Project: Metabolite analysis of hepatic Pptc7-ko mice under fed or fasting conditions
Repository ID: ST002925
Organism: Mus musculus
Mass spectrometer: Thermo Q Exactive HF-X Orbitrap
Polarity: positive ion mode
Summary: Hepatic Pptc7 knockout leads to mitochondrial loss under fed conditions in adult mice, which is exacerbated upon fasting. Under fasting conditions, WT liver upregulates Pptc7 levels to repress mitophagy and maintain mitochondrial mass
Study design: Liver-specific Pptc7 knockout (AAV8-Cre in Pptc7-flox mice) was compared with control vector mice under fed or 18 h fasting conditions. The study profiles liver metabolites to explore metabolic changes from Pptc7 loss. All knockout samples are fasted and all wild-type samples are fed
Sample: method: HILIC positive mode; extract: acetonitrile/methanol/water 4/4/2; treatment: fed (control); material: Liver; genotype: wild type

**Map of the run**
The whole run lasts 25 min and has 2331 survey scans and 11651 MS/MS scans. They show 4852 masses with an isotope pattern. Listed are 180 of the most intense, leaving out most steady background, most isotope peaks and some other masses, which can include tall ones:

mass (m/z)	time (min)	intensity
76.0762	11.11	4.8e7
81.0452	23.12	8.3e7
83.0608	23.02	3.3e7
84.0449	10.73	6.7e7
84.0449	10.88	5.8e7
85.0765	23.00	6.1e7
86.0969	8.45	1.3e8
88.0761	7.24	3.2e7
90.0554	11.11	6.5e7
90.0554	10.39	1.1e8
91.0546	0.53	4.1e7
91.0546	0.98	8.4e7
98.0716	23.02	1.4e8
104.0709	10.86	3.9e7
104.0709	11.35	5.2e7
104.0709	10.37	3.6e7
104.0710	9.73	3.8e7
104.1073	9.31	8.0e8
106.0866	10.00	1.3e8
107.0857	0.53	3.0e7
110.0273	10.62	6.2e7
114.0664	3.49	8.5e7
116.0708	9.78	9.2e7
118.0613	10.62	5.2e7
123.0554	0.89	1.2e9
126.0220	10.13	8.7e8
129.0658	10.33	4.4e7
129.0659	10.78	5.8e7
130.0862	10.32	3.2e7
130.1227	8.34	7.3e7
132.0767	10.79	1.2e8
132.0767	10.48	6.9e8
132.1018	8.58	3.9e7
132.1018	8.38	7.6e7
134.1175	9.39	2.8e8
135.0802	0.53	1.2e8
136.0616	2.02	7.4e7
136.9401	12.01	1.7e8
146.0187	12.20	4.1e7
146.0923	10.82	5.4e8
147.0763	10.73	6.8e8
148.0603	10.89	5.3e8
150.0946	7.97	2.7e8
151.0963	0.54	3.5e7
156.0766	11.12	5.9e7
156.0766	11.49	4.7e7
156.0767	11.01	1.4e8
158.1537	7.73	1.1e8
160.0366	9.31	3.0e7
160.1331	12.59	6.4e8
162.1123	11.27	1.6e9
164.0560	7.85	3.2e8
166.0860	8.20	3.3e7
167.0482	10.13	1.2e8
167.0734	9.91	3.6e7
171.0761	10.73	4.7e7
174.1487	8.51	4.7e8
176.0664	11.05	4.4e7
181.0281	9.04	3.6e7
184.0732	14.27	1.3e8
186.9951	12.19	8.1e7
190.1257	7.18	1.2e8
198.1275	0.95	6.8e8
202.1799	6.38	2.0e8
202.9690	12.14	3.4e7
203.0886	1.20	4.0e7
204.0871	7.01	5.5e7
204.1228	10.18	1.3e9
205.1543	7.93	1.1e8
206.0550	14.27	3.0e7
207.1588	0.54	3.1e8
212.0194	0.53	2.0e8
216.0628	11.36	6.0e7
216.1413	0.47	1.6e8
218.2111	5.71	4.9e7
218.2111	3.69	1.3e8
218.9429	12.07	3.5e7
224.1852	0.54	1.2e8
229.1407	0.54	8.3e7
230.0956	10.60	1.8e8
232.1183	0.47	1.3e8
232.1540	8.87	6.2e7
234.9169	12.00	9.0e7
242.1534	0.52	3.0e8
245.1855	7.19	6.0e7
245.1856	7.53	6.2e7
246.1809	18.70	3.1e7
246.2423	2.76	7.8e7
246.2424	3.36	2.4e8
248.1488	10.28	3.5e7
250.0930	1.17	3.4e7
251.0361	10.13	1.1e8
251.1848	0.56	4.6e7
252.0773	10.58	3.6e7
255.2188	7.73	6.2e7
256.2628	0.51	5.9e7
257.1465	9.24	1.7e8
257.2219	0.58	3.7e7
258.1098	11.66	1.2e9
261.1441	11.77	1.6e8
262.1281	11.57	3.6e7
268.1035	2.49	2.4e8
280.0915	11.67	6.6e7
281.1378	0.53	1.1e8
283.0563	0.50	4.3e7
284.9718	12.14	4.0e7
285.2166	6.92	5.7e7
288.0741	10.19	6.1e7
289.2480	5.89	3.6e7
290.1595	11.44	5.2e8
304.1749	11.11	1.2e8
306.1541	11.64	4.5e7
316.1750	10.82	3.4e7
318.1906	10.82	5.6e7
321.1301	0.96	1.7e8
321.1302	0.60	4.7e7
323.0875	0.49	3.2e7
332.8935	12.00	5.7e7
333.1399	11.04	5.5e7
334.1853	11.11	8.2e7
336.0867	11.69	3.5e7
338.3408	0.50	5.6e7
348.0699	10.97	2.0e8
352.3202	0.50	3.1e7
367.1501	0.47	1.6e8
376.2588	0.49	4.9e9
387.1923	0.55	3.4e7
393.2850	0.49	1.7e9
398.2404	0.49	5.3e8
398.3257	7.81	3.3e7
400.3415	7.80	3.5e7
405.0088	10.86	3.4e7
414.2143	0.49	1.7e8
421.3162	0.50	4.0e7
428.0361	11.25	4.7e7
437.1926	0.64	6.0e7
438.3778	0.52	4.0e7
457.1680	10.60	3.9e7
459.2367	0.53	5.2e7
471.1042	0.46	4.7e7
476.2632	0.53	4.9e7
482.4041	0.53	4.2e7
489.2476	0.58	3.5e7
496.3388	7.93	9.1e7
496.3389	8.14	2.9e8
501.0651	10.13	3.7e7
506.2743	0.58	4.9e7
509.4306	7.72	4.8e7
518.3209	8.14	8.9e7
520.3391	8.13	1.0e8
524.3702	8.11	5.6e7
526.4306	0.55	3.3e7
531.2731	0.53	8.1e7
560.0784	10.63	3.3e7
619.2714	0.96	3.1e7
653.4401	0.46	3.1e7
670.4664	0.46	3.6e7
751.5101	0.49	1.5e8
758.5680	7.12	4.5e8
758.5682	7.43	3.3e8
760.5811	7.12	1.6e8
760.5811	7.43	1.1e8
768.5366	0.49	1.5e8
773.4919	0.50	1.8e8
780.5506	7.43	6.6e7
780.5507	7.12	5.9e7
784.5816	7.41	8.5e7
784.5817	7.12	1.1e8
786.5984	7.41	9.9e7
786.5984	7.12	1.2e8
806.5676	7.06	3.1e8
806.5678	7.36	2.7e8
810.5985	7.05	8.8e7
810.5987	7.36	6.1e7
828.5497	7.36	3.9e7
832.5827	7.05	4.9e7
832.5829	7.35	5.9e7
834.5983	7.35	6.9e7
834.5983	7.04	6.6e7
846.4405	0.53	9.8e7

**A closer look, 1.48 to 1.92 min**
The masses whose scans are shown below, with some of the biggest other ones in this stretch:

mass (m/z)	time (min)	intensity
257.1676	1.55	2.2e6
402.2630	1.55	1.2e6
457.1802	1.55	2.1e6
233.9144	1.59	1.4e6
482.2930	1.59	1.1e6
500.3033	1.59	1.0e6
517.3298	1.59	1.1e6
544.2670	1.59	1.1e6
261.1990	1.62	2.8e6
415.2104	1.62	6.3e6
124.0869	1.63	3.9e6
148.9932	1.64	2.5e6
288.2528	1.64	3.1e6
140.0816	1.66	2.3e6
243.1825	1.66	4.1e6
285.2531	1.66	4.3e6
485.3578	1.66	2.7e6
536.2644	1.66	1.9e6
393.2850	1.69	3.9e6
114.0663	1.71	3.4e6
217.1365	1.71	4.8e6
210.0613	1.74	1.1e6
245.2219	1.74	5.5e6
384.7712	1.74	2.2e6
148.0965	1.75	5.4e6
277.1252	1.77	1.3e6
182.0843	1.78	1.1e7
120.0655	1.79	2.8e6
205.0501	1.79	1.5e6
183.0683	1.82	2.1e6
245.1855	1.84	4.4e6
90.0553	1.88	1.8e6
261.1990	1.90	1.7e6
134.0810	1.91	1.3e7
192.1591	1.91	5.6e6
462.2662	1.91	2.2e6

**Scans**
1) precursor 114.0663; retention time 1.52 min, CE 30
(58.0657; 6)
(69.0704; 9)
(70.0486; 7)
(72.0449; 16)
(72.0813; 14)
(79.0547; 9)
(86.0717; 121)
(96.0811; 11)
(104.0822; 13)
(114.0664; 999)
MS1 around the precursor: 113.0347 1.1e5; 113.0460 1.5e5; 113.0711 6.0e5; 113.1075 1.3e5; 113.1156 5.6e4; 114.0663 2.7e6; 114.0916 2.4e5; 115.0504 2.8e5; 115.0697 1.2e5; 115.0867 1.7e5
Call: [M+H]+ of C4H7N3O; a weak lead is Creatinine, CN1CC(=O)NC1=N or something close to it.
Peaks: 58.0657 = C3H8N+; 72.0449 = C3H6NO+; 86.0717 = C3H8N3+; 114.0664 = precursor
Candidates, with the chance of each: Creatinine, CN1CC(=O)NC1=N as [M+H]+: 27%; Creatine, CN(CC(=O)O)C(=N)N as [M+H-H2O]+: 7%; none of these: 66%

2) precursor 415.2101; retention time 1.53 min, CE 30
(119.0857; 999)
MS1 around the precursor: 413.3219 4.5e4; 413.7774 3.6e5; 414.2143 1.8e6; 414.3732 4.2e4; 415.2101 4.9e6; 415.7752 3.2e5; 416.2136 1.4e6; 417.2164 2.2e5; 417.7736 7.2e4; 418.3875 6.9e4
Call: Best ion formula, uncertain: C24H31O6+.
Peaks: 119.0857 = C9H11+
Candidates for C24H32O7 [M+H-H2O]+, with the chance of each: Schizandrin, COc1cc2c(c(OC)c1OC)-c1c(cc(OC)c(OC)c1OC)CC(C)(O)C(C)C2: 11%; none of these: 89%

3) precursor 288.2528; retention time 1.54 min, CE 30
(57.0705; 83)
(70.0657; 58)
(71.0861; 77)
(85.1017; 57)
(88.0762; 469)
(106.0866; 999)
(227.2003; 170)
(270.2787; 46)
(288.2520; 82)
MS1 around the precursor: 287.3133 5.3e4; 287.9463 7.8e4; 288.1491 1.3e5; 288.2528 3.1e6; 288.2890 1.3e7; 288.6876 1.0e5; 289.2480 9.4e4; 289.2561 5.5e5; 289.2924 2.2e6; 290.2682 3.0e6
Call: [M+H]+ of Lauryl diethanolamide (C16H33NO3); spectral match. CCCCCCCCCCCC(=O)N(CCO)CCO Chain isomers are possible. Belongs to Fatty Acyls.
Peaks: 57.0705 = C4H9+; 70.0657 = C4H8N+; 71.0861 = C5H11+; 85.1017 = C6H13+; 88.0762 = C4H10NO+; 106.0866 = C4H12NO2+; 227.2003 = C14H27O2+; 288.2520 = precursor

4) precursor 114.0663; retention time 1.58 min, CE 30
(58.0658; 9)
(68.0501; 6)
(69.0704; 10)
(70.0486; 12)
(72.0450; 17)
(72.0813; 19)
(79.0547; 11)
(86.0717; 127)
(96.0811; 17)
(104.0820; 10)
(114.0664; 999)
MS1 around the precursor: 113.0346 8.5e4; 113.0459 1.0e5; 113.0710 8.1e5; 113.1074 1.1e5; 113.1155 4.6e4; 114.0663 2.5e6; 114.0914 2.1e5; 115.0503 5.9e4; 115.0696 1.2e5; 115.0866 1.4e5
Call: [M+H]+ of C4H7N3O; a weak lead is Creatinine, CN1CC(=O)NC1=N or something close to it. Likely class: Carboxylic acids and derivatives.
Peaks: 58.0658 = C3H8N+; 72.0450 = C3H6NO+; 86.0717 = C3H8N3+; 114.0664 = precursor
Candidates, with the chance of each: Creatinine, CN1CC(=O)NC1=N as [M+H]+: 26%; Creatine, CN(CC(=O)O)C(=N)N as [M+H-H2O]+: 7%; none of these: 67%

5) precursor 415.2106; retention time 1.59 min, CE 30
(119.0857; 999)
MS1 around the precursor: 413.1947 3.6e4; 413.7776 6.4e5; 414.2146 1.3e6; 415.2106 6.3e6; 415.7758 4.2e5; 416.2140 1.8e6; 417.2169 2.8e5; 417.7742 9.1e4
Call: The ion is C24H31O6+.
Peaks: 119.0857 = C9H11+

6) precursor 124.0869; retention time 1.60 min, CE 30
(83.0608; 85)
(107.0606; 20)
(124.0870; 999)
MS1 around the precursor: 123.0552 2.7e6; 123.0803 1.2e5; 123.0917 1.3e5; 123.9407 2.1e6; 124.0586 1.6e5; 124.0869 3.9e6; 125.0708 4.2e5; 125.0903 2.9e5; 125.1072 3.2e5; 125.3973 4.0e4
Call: The ion is C6H10N3+. This scan alone may not settle the call.
Peaks: 83.0608 = C4H7N2+; 107.0606 = C6H7N2+; 124.0870 = precursor

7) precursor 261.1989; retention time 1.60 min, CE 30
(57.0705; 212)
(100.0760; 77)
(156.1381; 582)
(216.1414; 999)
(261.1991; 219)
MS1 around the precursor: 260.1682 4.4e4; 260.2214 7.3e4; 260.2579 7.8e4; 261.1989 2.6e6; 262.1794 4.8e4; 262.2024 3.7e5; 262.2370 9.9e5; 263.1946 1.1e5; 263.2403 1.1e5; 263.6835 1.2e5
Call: Mass differences fit C2H7N to 216.1414. Ranked ion formulas (unconfirmed): C13H29N2OS+ 0.62. If right, neutral C13H28N2OS, [M+H]+. If C13H29N2OS+: assigned product ions: 216.1414 C11H22NOS+, 156.1381 C9H18NO+, 100.0760 C5H10NO+, 57.0705 C4H9+.

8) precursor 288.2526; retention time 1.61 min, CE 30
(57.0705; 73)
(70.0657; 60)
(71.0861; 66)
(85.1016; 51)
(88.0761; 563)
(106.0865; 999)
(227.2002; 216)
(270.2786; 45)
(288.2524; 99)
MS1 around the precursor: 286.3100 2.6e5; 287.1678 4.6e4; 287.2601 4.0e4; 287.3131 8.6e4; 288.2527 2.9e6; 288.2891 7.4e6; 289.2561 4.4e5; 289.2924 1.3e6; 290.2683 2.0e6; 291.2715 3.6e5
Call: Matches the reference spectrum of Lauryl diethanolamide. Formula C16H33NO3, ion [M+H]+, structure CCCCCCCCCCCC(=O)N(CCO)CCO. Branching and double-bond position are not determined by this spectrum.
Peaks: 57.0705 = C4H9+; 70.0657 = C4H8N+; 71.0861 = C5H11+; 85.1016 = C6H13+; 88.0761 = C4H10NO+; 106.0865 = C4H12NO2+; 227.2002 = C14H27O2+; 288.2524 = precursor

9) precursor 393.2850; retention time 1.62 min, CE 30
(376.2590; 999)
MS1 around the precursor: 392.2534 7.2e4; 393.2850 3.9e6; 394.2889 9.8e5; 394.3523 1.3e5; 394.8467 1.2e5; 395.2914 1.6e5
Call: Best ion formula, uncertain: C21H37N4O3+. This scan alone may not settle the call.
Peaks: 376.2590 = C21H34N3O3+
Candidates for C21H33N3O3 [M+NH4]+, with the chance of each: CC(C)(C)C(=O)Nc1cc(NC(=O)C(C)(C)C)cc(NC(=O)C(C)(C)C)c1: 28%; CC(C)(C)C(=O)Nc1ccc(NC(=O)C(C)(C)C)c(NC(=O)C(C)(C)C)c1: 4%; CC(C)CC(=O)Nc1cc(NC(=O)C(C)(C)C)cc(NC(=O)C(C)(C)C)c1: 3%; none of these: 65%

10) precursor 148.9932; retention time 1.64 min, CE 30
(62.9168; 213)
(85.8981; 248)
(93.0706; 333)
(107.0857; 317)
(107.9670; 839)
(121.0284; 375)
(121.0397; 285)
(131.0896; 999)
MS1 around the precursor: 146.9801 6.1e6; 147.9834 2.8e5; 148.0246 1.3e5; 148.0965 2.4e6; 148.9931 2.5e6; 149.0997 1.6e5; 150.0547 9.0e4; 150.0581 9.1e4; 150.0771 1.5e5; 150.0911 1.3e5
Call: Best ion formula, uncertain: C4H6ClN2S+. This scan alone may not settle the call.

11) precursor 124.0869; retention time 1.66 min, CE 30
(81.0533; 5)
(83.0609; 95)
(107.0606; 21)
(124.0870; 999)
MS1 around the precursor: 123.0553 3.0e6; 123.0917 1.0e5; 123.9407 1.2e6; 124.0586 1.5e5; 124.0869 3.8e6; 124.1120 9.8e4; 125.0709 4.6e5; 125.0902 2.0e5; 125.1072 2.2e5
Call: The ion is C6H10N3+.
Peaks: 83.0609 = C4H7N2+; 107.0606 = C6H7N2+; 124.0870 = precursor

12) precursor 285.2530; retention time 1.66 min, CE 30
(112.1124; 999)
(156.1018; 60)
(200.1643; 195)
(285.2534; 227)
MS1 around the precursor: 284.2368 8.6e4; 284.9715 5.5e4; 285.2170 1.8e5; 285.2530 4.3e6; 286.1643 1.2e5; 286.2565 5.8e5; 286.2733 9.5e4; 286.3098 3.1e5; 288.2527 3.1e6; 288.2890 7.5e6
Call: Best ion formula, uncertain: C16H33N2O2+.
Peaks: 112.1124 = C7H14N+; 156.1018 = C8H14NO2+; 200.1643 = C11H22NO2+; 285.2534 = precursor

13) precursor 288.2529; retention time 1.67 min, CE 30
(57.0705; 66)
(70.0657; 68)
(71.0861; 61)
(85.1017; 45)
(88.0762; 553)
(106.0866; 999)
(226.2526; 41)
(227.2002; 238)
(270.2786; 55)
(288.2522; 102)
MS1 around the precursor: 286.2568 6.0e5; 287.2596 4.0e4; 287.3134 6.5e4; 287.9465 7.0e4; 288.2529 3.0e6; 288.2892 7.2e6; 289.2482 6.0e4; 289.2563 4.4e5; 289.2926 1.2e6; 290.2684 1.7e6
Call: Lauryl diethanolamide, C16H33NO3, [M+H]+, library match (level 2). SMILES CCCCCCCCCCCC(=O)N(CCO)CCO Branching and double-bond position are not determined by this spectrum. Belongs to Lipids and lipid-like molecules / Fatty Acyls.
Peaks: 57.0705 = C4H9+; 70.0657 = C4H8N+; 71.0861 = C5H11+; 85.1017 = C6H13+; 88.0762 = C4H10NO+; 106.0866 = C4H12NO2+; 227.2002 = C14H27O2+; 288.2522 = precursor

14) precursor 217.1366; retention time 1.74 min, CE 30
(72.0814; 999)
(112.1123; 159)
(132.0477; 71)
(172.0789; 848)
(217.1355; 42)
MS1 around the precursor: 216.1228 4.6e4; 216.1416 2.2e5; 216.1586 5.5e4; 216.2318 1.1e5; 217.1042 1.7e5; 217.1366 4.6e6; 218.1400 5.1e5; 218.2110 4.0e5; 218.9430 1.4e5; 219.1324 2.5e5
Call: Best ion formula, uncertain: C10H21N2OS+.
Peaks: 72.0814 = C4H10N+; 112.1123 = C7H14N+; 132.0477 = C5H10NOS+; 172.0789 = C8H14NOS+; 217.1355 = precursor

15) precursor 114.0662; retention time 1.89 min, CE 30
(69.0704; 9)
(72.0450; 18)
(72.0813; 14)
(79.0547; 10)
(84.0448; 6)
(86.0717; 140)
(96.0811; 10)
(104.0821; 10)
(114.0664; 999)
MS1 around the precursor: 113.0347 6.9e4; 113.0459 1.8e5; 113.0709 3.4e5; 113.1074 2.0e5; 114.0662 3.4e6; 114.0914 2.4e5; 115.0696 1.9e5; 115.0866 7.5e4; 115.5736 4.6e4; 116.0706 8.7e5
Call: [M+H]+ of C4H7N3O; a weak lead is Creatinine, CN1CC(=O)NC1=N or something close to it. Likely class: Carboxylic acids and derivatives.
Peaks: 72.0450 = C3H6NO+; 86.0717 = C3H8N3+; 114.0664 = precursor
Candidates, with the chance of each: Creatinine, CN1CC(=O)NC1=N as [M+H]+: 27%; Creatine, CN(CC(=O)O)C(=N)N as [M+H-H2O]+: 7%; none of these: 66%

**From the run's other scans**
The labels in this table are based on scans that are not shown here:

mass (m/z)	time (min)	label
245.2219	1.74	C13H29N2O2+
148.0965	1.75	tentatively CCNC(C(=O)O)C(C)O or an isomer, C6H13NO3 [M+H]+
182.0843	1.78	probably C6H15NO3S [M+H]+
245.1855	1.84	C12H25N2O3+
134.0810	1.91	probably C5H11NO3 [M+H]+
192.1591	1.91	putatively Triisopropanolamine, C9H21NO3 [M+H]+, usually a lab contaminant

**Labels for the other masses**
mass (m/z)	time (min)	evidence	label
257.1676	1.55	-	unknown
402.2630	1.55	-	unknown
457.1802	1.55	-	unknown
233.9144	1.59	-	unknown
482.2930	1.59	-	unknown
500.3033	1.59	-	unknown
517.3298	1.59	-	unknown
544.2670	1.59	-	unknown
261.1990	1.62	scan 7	unknown
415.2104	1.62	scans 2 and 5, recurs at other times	tentatively C24H31O6+ (perhaps background, or a peak's tail)
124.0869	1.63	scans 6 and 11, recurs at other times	probably C6H10N3+ (perhaps background, or a peak's tail)
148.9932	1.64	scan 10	tentatively C4H6ClN2S+
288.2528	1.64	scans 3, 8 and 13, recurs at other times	putatively Lauryl diethanolamide or an isomer, C16H33NO3 [M+H]+, usually a lab contaminant (perhaps background, or a peak's tail)
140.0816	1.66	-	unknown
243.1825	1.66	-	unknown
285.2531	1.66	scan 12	tentatively C16H33N2O2+
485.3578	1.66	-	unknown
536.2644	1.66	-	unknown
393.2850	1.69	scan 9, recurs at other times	tentatively C21H37N4O3+ (perhaps background, or a peak's tail)
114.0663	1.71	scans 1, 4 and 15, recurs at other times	tentatively Creatinine or an isomer, C4H7N3O [M+H]+ (perhaps background, or a peak's tail)
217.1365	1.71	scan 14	tentatively C10H21N2OS+
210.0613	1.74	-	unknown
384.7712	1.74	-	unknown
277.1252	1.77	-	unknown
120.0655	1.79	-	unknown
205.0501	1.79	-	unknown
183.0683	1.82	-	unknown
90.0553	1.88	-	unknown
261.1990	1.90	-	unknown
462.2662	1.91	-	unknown